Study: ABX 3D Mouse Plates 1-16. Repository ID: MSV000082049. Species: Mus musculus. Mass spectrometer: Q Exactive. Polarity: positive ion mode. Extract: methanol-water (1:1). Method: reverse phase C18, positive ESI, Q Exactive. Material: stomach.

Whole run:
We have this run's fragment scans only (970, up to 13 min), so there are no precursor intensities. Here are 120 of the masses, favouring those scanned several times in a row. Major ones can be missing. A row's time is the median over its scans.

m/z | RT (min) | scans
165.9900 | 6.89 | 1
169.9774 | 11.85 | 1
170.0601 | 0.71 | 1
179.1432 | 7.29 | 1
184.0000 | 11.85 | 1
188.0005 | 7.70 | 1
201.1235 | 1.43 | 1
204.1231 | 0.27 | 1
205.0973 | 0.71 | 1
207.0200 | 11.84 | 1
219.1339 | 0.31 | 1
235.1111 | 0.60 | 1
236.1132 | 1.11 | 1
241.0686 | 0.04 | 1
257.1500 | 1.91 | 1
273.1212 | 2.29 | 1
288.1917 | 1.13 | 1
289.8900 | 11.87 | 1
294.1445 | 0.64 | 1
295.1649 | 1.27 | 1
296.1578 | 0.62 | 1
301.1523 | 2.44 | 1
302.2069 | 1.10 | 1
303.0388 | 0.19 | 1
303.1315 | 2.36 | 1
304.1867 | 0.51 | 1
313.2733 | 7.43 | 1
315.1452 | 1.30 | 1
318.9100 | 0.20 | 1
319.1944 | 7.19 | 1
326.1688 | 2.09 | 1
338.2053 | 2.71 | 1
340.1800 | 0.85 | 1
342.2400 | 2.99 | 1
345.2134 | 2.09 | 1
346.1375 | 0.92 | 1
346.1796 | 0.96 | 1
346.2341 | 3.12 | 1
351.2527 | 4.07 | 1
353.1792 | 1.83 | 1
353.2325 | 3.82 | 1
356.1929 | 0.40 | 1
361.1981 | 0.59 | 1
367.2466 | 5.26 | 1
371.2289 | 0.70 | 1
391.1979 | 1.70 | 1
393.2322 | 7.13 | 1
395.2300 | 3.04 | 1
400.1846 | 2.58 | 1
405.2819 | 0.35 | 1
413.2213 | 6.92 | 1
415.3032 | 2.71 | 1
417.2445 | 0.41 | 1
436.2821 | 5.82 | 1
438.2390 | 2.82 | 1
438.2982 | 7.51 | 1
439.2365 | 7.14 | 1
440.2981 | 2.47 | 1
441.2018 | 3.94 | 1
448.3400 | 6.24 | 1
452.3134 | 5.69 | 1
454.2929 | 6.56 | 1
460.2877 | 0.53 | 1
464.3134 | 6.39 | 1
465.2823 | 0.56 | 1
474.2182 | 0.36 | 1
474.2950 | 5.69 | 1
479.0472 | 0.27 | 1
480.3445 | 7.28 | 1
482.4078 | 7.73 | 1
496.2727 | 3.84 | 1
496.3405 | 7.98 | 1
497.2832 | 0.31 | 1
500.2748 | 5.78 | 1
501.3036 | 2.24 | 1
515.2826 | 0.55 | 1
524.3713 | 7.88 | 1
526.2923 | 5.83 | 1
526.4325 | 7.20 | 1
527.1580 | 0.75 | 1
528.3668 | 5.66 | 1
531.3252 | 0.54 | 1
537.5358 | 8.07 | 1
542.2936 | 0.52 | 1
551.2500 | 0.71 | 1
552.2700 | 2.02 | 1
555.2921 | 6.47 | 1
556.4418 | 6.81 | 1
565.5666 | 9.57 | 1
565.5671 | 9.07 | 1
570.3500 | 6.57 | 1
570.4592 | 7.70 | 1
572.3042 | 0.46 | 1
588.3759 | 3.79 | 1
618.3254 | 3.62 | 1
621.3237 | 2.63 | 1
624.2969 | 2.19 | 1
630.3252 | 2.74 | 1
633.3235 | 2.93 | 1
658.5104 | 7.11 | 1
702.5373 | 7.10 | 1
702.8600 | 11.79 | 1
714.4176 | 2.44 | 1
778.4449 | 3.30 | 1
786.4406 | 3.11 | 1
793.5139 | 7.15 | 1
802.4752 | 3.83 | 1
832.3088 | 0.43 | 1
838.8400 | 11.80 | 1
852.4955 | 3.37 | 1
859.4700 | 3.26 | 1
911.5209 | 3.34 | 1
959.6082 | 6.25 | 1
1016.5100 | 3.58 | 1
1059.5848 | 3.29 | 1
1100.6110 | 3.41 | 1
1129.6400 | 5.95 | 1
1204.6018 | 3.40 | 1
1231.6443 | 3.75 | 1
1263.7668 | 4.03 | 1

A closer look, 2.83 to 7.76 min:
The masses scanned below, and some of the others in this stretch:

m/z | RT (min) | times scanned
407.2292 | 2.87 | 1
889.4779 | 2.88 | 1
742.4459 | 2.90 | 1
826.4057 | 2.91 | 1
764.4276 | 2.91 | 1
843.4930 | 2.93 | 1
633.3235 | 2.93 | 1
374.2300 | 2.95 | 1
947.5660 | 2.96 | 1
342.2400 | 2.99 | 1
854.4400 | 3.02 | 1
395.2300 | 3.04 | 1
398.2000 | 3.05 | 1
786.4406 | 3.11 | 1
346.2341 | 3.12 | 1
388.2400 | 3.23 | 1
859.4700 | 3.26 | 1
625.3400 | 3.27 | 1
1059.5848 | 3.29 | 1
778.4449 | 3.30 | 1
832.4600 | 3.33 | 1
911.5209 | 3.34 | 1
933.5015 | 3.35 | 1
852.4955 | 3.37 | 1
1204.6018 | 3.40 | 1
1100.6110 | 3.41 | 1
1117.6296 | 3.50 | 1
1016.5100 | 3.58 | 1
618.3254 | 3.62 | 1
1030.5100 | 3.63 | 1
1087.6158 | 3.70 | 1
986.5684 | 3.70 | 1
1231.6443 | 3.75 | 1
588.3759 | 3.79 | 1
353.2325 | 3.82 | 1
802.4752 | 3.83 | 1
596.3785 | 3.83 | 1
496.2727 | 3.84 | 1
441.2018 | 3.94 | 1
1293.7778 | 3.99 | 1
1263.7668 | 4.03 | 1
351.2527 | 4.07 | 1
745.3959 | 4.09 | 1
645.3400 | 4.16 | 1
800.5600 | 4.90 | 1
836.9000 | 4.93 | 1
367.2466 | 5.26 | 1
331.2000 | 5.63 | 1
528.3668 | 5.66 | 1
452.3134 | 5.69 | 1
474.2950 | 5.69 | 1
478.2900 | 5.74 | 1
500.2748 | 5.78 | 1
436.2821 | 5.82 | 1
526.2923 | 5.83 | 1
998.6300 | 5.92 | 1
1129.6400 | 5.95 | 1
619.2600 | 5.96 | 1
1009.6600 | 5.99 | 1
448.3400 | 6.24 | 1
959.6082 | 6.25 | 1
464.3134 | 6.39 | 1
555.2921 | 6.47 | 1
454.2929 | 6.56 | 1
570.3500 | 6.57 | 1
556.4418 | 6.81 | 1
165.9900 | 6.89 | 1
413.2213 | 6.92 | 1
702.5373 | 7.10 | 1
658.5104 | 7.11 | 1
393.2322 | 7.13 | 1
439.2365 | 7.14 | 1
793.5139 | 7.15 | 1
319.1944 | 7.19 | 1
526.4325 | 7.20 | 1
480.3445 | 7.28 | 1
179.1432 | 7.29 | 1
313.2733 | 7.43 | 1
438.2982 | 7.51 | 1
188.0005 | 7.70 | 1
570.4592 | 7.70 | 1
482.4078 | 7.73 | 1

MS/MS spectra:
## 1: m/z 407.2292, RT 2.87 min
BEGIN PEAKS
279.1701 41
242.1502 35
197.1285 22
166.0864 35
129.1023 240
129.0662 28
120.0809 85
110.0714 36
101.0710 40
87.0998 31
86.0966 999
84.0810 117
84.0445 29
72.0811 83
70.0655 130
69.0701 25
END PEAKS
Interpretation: Ion C20H31N4O5+, likely [M+H]+ of C20H30N4O5; structure open. Likely class: Polypeptides.
Annotated peaks: 279.1701 C15H23N2O3+; 129.1023 C6H13N2O+; 120.0809 C8H10N+; 86.0966 C5H12N+; 84.0810 C5H10N+; 72.0811 C4H10N+; 70.0655 C4H8N+
Possible structures for C20H30N4O5 [M+H]+ (probability): Gln-Ile-Phe, CCC(C)C(NC(=O)C(N)CCC(N)=O)C(=O)NC(Cc1ccccc1)C(=O)O: 0.08; Leu-Gln-Phe, CC(C)CC(N)C(=O)NC(CCC(N)=O)C(=O)NC(Cc1ccccc1)C(=O)O: 0.05; Ile-Gln-Phe, CCC(C)C(N)C(=O)NC(CCC(N)=O)C(=O)NC(Cc1ccccc1)C(=O)O: 0.04; other: 0.83

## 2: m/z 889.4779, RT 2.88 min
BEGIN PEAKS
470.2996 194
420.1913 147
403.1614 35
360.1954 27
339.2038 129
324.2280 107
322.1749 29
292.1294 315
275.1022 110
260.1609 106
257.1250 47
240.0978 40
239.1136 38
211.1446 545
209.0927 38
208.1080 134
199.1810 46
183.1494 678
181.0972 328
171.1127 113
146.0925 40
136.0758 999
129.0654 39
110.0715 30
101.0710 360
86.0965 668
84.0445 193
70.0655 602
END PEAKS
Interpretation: Ion C41H65N10O12+, likely [M+H]+ of C41H64N10O12; structure open. Likely class: Polypeptides.
Annotated peaks: 324.2280 C17H30N3O3+; 292.1294 C14H18N3O4+; 275.1022 C14H15N2O4+; 240.0978 C10H14N3O4+; 211.1446 C11H19N2O2+; 208.1080 C10H14N3O2+; 199.1810 C11H23N2O+; 183.1494 C10H19N2O+; 181.0972 C9H13N2O2+; 171.1127 C8H15N2O2+; 146.0925 C5H12N3O2+; 136.0758 C8H10NO+; 101.0710 C4H9N2O+; 86.0965 C5H12N+; 84.0445 C4H6NO+; 70.0655 C4H8N+

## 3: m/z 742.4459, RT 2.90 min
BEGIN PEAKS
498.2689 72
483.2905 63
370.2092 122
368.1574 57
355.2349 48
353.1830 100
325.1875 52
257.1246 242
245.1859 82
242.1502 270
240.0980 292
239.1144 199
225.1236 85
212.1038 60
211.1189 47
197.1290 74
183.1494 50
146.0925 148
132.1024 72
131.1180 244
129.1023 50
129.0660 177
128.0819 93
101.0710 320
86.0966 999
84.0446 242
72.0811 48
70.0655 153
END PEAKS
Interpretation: Best ion formula, uncertain: C38H60N7O8+. A better scan would help confirm this.
Annotated peaks: 370.2092 C16H28N5O5+; 368.1574 C15H22N5O6+; 355.2349 C17H31N4O4+; 353.1830 C16H25N4O5+; 257.1246 C10H17N4O4+; 245.1859 C12H25N2O3+; 242.1502 C11H20N3O3+; 240.0980 C10H14N3O4+; 239.1144 C10H15N4O3+; 225.1236 C11H17N2O3+; 212.1038 C9H14N3O3+; 211.1189 C9H15N4O2+; 197.1290 C10H17N2O2+; 183.1494 C10H19N2O+; 146.0925 C5H12N3O2+; 132.1024 C6H14NO2+; 131.1180 C6H15N2O+; 129.1023 C6H13N2O+; 129.0660 C5H9N2O2+; 128.0819 C5H10N3O+; 101.0710 C4H9N2O+; 86.0966 C5H12N+; 84.0446 C4H6NO+; 72.0811 C4H10N+; 70.0655 C4H8N+

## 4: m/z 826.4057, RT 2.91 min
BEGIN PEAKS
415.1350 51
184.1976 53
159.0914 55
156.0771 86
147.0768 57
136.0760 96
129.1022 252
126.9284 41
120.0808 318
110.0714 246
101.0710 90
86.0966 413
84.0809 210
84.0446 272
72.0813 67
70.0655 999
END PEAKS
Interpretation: Best ion formula, uncertain: C37H57N9NaO11+. This ion alone may not settle the call.
Annotated peaks: 159.0914 C10H11N2+; 156.0771 C6H10N3O2+; 147.0768 C5H11N2O3+; 136.0760 C8H10NO+; 129.1022 C6H13N2O+; 120.0808 C8H10N+; 110.0714 C5H8N3+; 101.0710 C4H9N2O+; 86.0966 C5H12N+; 84.0809 C5H10N+; 84.0446 C4H6NO+; 72.0813 C4H10N+; 70.0655 C4H8N+

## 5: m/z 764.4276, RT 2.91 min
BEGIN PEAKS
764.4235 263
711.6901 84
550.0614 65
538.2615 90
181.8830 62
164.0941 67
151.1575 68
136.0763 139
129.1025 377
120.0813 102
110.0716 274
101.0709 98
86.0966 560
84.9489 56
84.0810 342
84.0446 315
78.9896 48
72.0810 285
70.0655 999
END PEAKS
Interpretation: Fragments with one fitting formula: 136.0763 C8H10NO+, 129.1025 C6H13N2O+, 120.0813 C8H10N+, 110.0716 C5H8N3+, 101.0709 C4H9N2O+, 86.0966 C5H12N+, 84.0810 C5H10N+, 84.0446 C4H6NO+, 72.0810 C4H10N+, 70.0655 C4H8N+. Possible markers: 110.0716 (histidine immonium), 86.0966 (leucine or isoleucine immonium), 84.0810 (lysine or pipecolate immonium).

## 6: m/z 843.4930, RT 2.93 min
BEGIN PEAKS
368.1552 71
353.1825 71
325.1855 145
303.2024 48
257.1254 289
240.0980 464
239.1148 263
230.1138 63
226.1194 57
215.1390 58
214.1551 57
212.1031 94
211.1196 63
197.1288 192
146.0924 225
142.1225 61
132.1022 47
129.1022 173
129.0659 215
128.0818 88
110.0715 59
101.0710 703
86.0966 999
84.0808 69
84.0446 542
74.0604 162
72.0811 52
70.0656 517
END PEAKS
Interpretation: Fragments with one fitting formula: 146.0924 C5H12N3O2+, 129.1022 C6H13N2O+, 129.0659 C5H9N2O2+, 128.0818 C5H10N3O+, 110.0715 C5H8N3+, 101.0710 C4H9N2O+, 86.0966 C5H12N+, 84.0808 C5H10N+, 84.0446 C4H6NO+, 74.0604 C3H8NO+, 72.0811 C4H10N+, 70.0656 C4H8N+. Possible markers: 86.0966 (leucine or isoleucine immonium), 84.0446 (glutamate or glutamine fragment), 70.0656 (proline immonium).

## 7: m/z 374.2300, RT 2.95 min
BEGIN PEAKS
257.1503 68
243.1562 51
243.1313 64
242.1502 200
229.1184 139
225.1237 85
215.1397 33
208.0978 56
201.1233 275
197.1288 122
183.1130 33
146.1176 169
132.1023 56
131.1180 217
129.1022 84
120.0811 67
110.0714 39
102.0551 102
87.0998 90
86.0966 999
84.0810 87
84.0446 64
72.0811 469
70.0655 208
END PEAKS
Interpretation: Ion C17H32N3O6+, likely [M+H]+ of C17H31N3O6; structure open. Likely class: Polypeptides. A better scan would help confirm this.
Annotated peaks: 257.1503 C12H21N2O4+; 242.1502 C11H20N3O3+; 229.1184 C10H17N2O4+; 225.1237 C11H17N2O3+; 201.1233 C9H17N2O3+; 197.1288 C10H17N2O2+; 146.1176 C7H16NO2+; 132.1023 C6H14NO2+; 131.1180 C6H15N2O+; 129.1022 C6H13N2O+; 120.0811 C8H10N+; 102.0551 C4H8NO2+; 86.0966 C5H12N+; 84.0810 C5H10N+; 84.0446 C4H6NO+; 72.0811 C4H10N+; 70.0655 C4H8N+

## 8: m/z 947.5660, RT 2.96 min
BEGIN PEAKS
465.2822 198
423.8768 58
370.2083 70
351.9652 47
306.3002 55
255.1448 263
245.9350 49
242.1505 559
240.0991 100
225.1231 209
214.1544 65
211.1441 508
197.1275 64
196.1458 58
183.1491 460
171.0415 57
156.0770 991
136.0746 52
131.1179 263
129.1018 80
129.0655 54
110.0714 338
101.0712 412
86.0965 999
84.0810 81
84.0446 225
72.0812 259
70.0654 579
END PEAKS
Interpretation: Fragments with one fitting formula: 156.0770 C6H10N3O2+, 131.1179 C6H15N2O+, 129.0655 C5H9N2O2+, 110.0714 C5H8N3+, 101.0712 C4H9N2O+, 86.0965 C5H12N+, 84.0810 C5H10N+, 84.0446 C4H6NO+, 72.0812 C4H10N+, 70.0654 C4H8N+. Possible markers: 110.0714 (histidine immonium), 86.0965 (leucine or isoleucine immonium), 84.0446 (glutamate or glutamine fragment).

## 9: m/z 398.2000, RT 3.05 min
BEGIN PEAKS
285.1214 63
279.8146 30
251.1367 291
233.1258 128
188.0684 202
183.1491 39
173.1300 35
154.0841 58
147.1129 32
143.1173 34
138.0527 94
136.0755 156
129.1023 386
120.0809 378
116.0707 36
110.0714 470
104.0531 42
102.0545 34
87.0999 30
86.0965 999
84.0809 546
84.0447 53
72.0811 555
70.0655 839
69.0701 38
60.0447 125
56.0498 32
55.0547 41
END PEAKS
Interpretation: Fragments with one fitting formula: 129.1023 C6H13N2O+, 120.0809 C8H10N+, 110.0714 C5H8N3+, 86.0965 C5H12N+, 84.0809 C5H10N+, 84.0447 C4H6NO+, 72.0811 C4H10N+, 70.0655 C4H8N+, 60.0447 C2H6NO+. Possible markers: 120.0809 (phenylalanine immonium), 110.0714 (histidine immonium), 86.0965 (leucine or isoleucine immonium).

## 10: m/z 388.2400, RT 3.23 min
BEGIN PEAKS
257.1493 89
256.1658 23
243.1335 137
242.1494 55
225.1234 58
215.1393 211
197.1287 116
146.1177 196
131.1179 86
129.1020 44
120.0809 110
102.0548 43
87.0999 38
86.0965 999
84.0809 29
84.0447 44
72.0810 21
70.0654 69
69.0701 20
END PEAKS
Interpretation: Fragments with one fitting formula: 146.1177 C7H16NO2+, 131.1179 C6H15N2O+, 120.0809 C8H10N+, 86.0965 C5H12N+, 70.0654 C4H8N+. Possible markers: 86.0965 (leucine or isoleucine immonium).

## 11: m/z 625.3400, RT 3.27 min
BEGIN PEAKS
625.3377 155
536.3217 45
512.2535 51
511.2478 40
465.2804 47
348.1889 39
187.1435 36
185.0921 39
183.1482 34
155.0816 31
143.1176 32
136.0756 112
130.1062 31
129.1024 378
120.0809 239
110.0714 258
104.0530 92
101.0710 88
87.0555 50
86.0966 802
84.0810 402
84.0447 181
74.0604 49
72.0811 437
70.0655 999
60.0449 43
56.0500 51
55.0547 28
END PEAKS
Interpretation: Fragments with one fitting formula: 136.0756 C8H10NO+, 129.1024 C6H13N2O+, 120.0809 C8H10N+, 110.0714 C5H8N3+, 101.0710 C4H9N2O+, 87.0555 C3H7N2O+, 86.0966 C5H12N+, 84.0810 C5H10N+, 84.0447 C4H6NO+, 72.0811 C4H10N+, 70.0655 C4H8N+, 56.0500 C3H6N+. Possible markers: 120.0809 (phenylalanine immonium), 110.0714 (histidine immonium), 86.0966 (leucine or isoleucine immonium).

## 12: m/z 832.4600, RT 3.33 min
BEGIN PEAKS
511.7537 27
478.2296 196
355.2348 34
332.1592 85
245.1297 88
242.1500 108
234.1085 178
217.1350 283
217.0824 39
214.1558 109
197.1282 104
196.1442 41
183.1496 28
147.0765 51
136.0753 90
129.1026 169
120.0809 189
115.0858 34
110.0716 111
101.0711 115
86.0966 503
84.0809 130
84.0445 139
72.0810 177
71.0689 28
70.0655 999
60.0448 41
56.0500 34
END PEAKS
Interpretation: Ion C39H62N9O11+, likely [M+H]+ of C39H61N9O11; structure open. Likely class: Polypeptides.
Annotated peaks: 332.1592 C13H18N9O2+; 245.1297 C14H17N2O2+; 242.1500 C11H20N3O3+; 234.1085 C8H16N3O5+; 214.1558 C10H20N3O2+; 197.1282 C10H17N2O2+; 196.1442 C10H18N3O+; 147.0765 C5H11N2O3+; 136.0753 C8H10NO+; 129.1026 C6H13N2O+; 120.0809 C8H10N+; 110.0716 C5H8N3+; 101.0711 C4H9N2O+; 86.0966 C5H12N+; 84.0809 C5H10N+; 84.0445 C4H6NO+; 72.0810 C4H10N+; 70.0655 C4H8N+; 60.0448 C2H6NO+

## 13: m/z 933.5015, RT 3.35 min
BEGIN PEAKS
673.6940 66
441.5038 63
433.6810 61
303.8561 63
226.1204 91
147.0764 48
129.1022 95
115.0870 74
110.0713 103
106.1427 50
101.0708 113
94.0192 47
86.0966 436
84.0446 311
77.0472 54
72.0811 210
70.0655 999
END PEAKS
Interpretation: Fragments with one fitting formula: 129.1022 C6H13N2O+, 115.0870 C5H11N2O+, 110.0713 C5H8N3+, 101.0708 C4H9N2O+, 86.0966 C5H12N+, 84.0446 C4H6NO+, 72.0811 C4H10N+, 70.0655 C4H8N+. Possible markers: 86.0966 (leucine or isoleucine immonium), 84.0446 (glutamate or glutamine fragment), 70.0655 (proline immonium).

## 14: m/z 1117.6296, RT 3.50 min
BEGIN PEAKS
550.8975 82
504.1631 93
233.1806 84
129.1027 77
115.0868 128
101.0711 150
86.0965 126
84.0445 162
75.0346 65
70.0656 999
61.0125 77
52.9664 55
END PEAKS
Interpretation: Best ion formula, uncertain: C52H85N12O15+. A better scan would help confirm this.
Annotated peaks: 129.1027 C6H13N2O+; 115.0868 C5H11N2O+; 101.0711 C4H9N2O+; 86.0965 C5H12N+; 84.0445 C4H6NO+; 70.0656 C4H8N+

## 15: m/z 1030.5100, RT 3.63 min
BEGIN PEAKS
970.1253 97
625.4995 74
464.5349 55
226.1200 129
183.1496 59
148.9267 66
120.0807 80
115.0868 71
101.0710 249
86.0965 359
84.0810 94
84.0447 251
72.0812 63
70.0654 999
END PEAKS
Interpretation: Fragments with one fitting formula: 120.0807 C8H10N+, 115.0868 C5H11N2O+, 101.0710 C4H9N2O+, 86.0965 C5H12N+, 84.0810 C5H10N+, 84.0447 C4H6NO+, 72.0812 C4H10N+, 70.0654 C4H8N+. Possible markers: 86.0965 (leucine or isoleucine immonium), 84.0447 (glutamate or glutamine fragment), 70.0654 (proline immonium).

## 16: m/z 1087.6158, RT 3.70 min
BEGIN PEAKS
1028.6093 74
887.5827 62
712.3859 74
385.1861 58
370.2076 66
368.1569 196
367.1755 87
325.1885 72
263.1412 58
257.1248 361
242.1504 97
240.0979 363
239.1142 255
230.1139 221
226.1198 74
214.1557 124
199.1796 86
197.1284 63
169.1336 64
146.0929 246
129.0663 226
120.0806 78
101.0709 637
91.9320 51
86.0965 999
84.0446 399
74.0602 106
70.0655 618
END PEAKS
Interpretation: Fragments with one fitting formula: 169.1336 C9H17N2O+, 129.0663 C5H9N2O2+, 120.0806 C8H10N+, 101.0709 C4H9N2O+, 86.0965 C5H12N+, 84.0446 C4H6NO+, 74.0602 C3H8NO+, 70.0655 C4H8N+. Possible markers: 86.0965 (leucine or isoleucine immonium), 84.0446 (glutamate or glutamine fragment), 70.0655 (proline immonium).

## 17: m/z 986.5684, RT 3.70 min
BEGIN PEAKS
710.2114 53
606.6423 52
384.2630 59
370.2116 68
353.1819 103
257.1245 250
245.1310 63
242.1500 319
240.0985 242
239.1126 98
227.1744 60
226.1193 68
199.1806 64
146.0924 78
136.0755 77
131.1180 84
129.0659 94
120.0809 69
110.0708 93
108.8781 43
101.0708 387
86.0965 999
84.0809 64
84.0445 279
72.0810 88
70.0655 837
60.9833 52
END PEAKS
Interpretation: Best ion formula, uncertain: C47H76N11O12+. This ion alone may not settle the call.
Annotated peaks: 384.2630 C19H30N9+; 242.1500 C11H20N3O3+; 239.1126 C9H19O7+; 226.1193 C10H16N3O3+; 199.1806 C11H23N2O+; 146.0924 C5H12N3O2+; 136.0755 C8H10NO+; 131.1180 C6H15N2O+; 129.0659 C5H9N2O2+; 120.0809 C8H10N+; 110.0708 C5H8N3+; 101.0708 C4H9N2O+; 86.0965 C5H12N+; 84.0809 C5H10N+; 84.0445 C4H6NO+; 72.0810 C4H10N+; 70.0655 C4H8N+

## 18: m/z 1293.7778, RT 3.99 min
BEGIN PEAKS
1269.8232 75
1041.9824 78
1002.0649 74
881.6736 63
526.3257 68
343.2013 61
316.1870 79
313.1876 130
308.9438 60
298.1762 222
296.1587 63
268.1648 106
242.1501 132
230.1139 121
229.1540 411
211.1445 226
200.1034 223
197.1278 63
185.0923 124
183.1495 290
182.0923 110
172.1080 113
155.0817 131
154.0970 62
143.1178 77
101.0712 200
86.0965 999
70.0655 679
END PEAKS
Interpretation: Fragments with one fitting formula: 172.1080 C7H14N3O2+, 155.0817 C7H11N2O2+, 154.0970 C7H12N3O+, 101.0712 C4H9N2O+, 86.0965 C5H12N+, 70.0655 C4H8N+. Possible markers: 86.0965 (leucine or isoleucine immonium), 70.0655 (proline immonium).

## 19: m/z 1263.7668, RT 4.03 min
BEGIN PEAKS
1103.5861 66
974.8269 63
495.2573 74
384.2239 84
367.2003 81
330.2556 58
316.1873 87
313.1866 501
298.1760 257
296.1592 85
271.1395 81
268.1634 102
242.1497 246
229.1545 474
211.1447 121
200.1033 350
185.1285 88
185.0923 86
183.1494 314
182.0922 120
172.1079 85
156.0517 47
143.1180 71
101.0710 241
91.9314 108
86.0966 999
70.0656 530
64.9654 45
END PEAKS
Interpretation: Fragments with one fitting formula: 172.1079 C7H14N3O2+, 143.1180 C7H15N2O+, 101.0710 C4H9N2O+, 86.0966 C5H12N+, 70.0656 C4H8N+. Possible markers: 86.0966 (leucine or isoleucine immonium), 70.0656 (proline immonium).

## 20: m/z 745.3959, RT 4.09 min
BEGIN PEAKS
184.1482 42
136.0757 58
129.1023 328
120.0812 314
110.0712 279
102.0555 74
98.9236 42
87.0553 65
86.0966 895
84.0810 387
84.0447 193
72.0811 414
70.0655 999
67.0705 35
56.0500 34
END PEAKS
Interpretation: Fragments with one fitting formula: 136.0757 C8H10NO+, 129.1023 C6H13N2O+, 120.0812 C8H10N+, 110.0712 C5H8N3+, 102.0555 C4H8NO2+, 87.0553 C3H7N2O+, 86.0966 C5H12N+, 84.0810 C5H10N+, 84.0447 C4H6NO+, 72.0811 C4H10N+, 70.0655 C4H8N+. Possible markers: 120.0812 (phenylalanine immonium), 110.0712 (histidine immonium), 86.0966 (leucine or isoleucine immonium).

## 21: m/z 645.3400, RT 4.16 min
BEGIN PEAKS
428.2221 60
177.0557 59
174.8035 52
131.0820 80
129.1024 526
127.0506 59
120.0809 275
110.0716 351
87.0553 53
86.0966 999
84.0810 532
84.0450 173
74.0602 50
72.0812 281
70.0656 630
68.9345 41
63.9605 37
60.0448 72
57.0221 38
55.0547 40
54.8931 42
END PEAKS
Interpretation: Fragments with one fitting formula: 131.0820 C5H11N2O2+, 129.1024 C6H13N2O+, 127.0506 C5H7N2O2+, 120.0809 C8H10N+, 110.0716 C5H8N3+, 87.0553 C3H7N2O+, 86.0966 C5H12N+, 84.0810 C5H10N+, 84.0450 C4H6NO+, 74.0602 C3H8NO+, 72.0812 C4H10N+, 70.0656 C4H8N+, 60.0448 C2H6NO+. Possible markers: 120.0809 (phenylalanine immonium), 110.0716 (histidine immonium), 86.0966 (leucine or isoleucine immonium).

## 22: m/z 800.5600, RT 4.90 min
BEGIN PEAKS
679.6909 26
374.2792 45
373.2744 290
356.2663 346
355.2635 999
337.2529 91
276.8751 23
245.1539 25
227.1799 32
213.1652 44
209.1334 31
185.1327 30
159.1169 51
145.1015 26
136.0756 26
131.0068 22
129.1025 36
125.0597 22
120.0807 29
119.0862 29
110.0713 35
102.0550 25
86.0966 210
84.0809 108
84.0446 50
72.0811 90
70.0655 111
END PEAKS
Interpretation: Fragments with one fitting formula: 159.1169 C12H15+, 86.0966 C5H12N+, 84.0809 C5H10N+, 72.0811 C4H10N+, 70.0655 C4H8N+. Possible markers: 86.0966 (leucine or isoleucine immonium).

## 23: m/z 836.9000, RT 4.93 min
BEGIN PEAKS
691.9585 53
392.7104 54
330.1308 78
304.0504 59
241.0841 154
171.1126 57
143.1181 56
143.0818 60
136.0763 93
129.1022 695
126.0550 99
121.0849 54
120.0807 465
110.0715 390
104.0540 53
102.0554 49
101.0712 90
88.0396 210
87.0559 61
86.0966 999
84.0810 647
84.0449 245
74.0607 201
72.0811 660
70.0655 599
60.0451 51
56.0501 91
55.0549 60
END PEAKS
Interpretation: Fragments with one fitting formula: 143.1181 C7H15N2O+, 143.0818 C6H11N2O2+, 136.0763 C8H10NO+, 129.1022 C6H13N2O+, 126.0550 C6H8NO2+, 120.0807 C8H10N+, 110.0715 C5H8N3+, 101.0712 C4H9N2O+, 88.0396 C3H6NO2+, 87.0559 C3H7N2O+, 86.0966 C5H12N+, 84.0810 C5H10N+, 84.0449 C4H6NO+, 74.0607 C3H8NO+, 72.0811 C4H10N+, 70.0655 C4H8N+, 60.0451 C2H6NO+, 56.0501 C3H6N+, 55.0549 C4H7+. Possible markers: 120.0807 (phenylalanine immonium), 110.0715 (histidine immonium), 86.0966 (leucine or isoleucine immonium).

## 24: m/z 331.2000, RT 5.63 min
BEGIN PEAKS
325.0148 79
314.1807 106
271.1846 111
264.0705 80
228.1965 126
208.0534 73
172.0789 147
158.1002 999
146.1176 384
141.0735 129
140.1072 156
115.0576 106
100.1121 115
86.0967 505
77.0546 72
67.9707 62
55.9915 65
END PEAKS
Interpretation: Fragments with one fitting formula: 146.1176 C7H16NO2+, 140.1072 C8H14NO+, 100.1121 C6H14N+, 86.0967 C5H12N+. Possible markers: 86.0967 (leucine or isoleucine immonium).

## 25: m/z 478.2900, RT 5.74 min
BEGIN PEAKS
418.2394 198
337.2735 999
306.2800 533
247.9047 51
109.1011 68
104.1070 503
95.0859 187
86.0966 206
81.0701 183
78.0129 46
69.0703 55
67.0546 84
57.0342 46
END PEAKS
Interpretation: Tentatively the lipid LPE 18:2 (C23H44NO7P, [M+H]+).
Annotated peaks: 337.2735 C21H37O3+; 306.2800 C20H36NO+; 109.1011 C8H13+; 104.1070 C5H14NO+; 95.0859 C7H11+; 86.0966 C5H12N+; 81.0701 C6H9+; 69.0703 C5H9+; 67.0546 C5H7+; 57.0342 C3H5O+

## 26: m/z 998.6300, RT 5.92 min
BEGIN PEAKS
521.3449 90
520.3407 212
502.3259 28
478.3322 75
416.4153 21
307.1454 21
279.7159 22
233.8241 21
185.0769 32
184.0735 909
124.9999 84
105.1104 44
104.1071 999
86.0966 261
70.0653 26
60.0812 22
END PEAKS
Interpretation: Fragments with one fitting formula: 104.1071 C5H14NO+, 86.0966 C5H12N+. Possible markers: 104.1071 (choline).

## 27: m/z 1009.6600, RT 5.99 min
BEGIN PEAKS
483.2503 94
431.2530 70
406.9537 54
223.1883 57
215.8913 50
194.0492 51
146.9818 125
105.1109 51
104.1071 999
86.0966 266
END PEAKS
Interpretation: Fragments with one fitting formula: 104.1071 C5H14NO+, 86.0966 C5H12N+. Possible markers: 104.1071 (choline), 86.0966 (leucine or isoleucine immonium).

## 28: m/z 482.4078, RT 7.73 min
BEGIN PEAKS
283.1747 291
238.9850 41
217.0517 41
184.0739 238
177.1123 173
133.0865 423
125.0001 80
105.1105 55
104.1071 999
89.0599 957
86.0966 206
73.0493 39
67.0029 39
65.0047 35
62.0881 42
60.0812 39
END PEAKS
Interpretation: Best ion formula, uncertain: C25H56NO7+.
Annotated peaks: 283.1747 C12H27O7+

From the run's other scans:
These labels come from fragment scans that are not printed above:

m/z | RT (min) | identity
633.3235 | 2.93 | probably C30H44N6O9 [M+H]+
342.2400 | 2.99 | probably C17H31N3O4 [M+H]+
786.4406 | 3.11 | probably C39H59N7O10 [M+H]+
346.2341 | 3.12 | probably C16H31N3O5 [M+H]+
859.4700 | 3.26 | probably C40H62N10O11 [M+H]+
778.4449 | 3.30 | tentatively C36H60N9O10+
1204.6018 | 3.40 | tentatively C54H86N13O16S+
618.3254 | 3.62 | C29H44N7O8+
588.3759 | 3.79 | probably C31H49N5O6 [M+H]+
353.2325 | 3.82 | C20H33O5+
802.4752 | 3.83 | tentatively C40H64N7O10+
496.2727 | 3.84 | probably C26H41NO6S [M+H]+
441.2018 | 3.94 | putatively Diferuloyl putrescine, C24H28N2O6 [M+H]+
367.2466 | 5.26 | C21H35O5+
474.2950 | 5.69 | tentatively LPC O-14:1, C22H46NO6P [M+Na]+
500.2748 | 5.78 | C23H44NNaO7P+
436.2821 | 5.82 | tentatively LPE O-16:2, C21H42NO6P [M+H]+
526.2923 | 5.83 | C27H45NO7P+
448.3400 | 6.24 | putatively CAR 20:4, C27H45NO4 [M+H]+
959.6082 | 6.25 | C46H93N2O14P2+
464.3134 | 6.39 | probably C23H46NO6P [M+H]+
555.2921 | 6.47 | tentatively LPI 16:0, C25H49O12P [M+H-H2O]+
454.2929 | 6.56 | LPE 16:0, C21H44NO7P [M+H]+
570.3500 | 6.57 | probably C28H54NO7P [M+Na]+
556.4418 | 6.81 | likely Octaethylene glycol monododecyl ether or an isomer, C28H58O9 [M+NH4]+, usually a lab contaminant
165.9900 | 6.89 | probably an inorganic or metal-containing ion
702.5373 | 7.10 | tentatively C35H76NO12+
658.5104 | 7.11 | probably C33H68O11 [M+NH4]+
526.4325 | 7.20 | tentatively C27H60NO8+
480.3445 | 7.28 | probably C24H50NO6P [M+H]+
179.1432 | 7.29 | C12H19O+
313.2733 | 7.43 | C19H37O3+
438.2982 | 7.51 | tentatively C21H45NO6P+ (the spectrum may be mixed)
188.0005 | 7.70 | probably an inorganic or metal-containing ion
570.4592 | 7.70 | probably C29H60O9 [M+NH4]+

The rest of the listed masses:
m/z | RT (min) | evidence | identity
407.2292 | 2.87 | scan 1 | probably C20H30N4O5 [M+H]+
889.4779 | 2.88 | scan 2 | probably C41H64N10O12 [M+H]+
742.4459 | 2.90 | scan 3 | tentatively C38H60N7O8+
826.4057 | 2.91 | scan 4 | tentatively C37H57N9NaO11+
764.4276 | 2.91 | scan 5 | unknown
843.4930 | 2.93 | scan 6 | unknown
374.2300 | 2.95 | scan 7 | probably C17H31N3O6 [M+H]+
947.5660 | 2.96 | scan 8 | unknown
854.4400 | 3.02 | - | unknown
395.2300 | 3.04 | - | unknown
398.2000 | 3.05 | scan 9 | unknown
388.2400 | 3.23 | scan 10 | unknown
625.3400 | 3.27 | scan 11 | unknown
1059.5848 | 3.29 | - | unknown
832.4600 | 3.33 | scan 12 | probably C39H61N9O11 [M+H]+
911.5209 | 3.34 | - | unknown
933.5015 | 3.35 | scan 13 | unknown
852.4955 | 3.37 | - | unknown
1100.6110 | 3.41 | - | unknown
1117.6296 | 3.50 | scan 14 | tentatively C52H85N12O15+
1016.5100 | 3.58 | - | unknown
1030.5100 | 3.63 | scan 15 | unknown
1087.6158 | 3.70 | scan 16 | unknown
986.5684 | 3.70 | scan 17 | tentatively C47H76N11O12+
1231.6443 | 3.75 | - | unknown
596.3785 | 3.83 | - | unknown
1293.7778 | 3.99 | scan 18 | unknown
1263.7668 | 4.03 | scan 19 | unknown
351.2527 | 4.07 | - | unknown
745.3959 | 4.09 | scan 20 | unknown
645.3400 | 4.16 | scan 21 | unknown
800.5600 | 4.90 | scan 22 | unknown
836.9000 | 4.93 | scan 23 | unknown
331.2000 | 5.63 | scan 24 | unknown
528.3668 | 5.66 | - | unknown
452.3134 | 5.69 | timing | probably [M+H]+ of the molecule that gives 474.2950 (tentatively LPC O-14:1)
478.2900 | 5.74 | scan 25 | tentatively LPE 18:2, C23H44NO7P [M+H]+
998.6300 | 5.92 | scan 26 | unknown
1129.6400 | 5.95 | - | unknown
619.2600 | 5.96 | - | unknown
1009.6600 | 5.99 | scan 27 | unknown
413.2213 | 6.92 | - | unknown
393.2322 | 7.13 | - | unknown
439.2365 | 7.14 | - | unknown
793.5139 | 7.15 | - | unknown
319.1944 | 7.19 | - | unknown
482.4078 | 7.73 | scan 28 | tentatively C25H56NO7+

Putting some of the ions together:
- At 5.69 min, 2 masses probably come from one molecule, tentatively LPC O-14:1 (C22H46NO6P): 474.2950 [M+Na]+ and 452.3134 [M+H]+.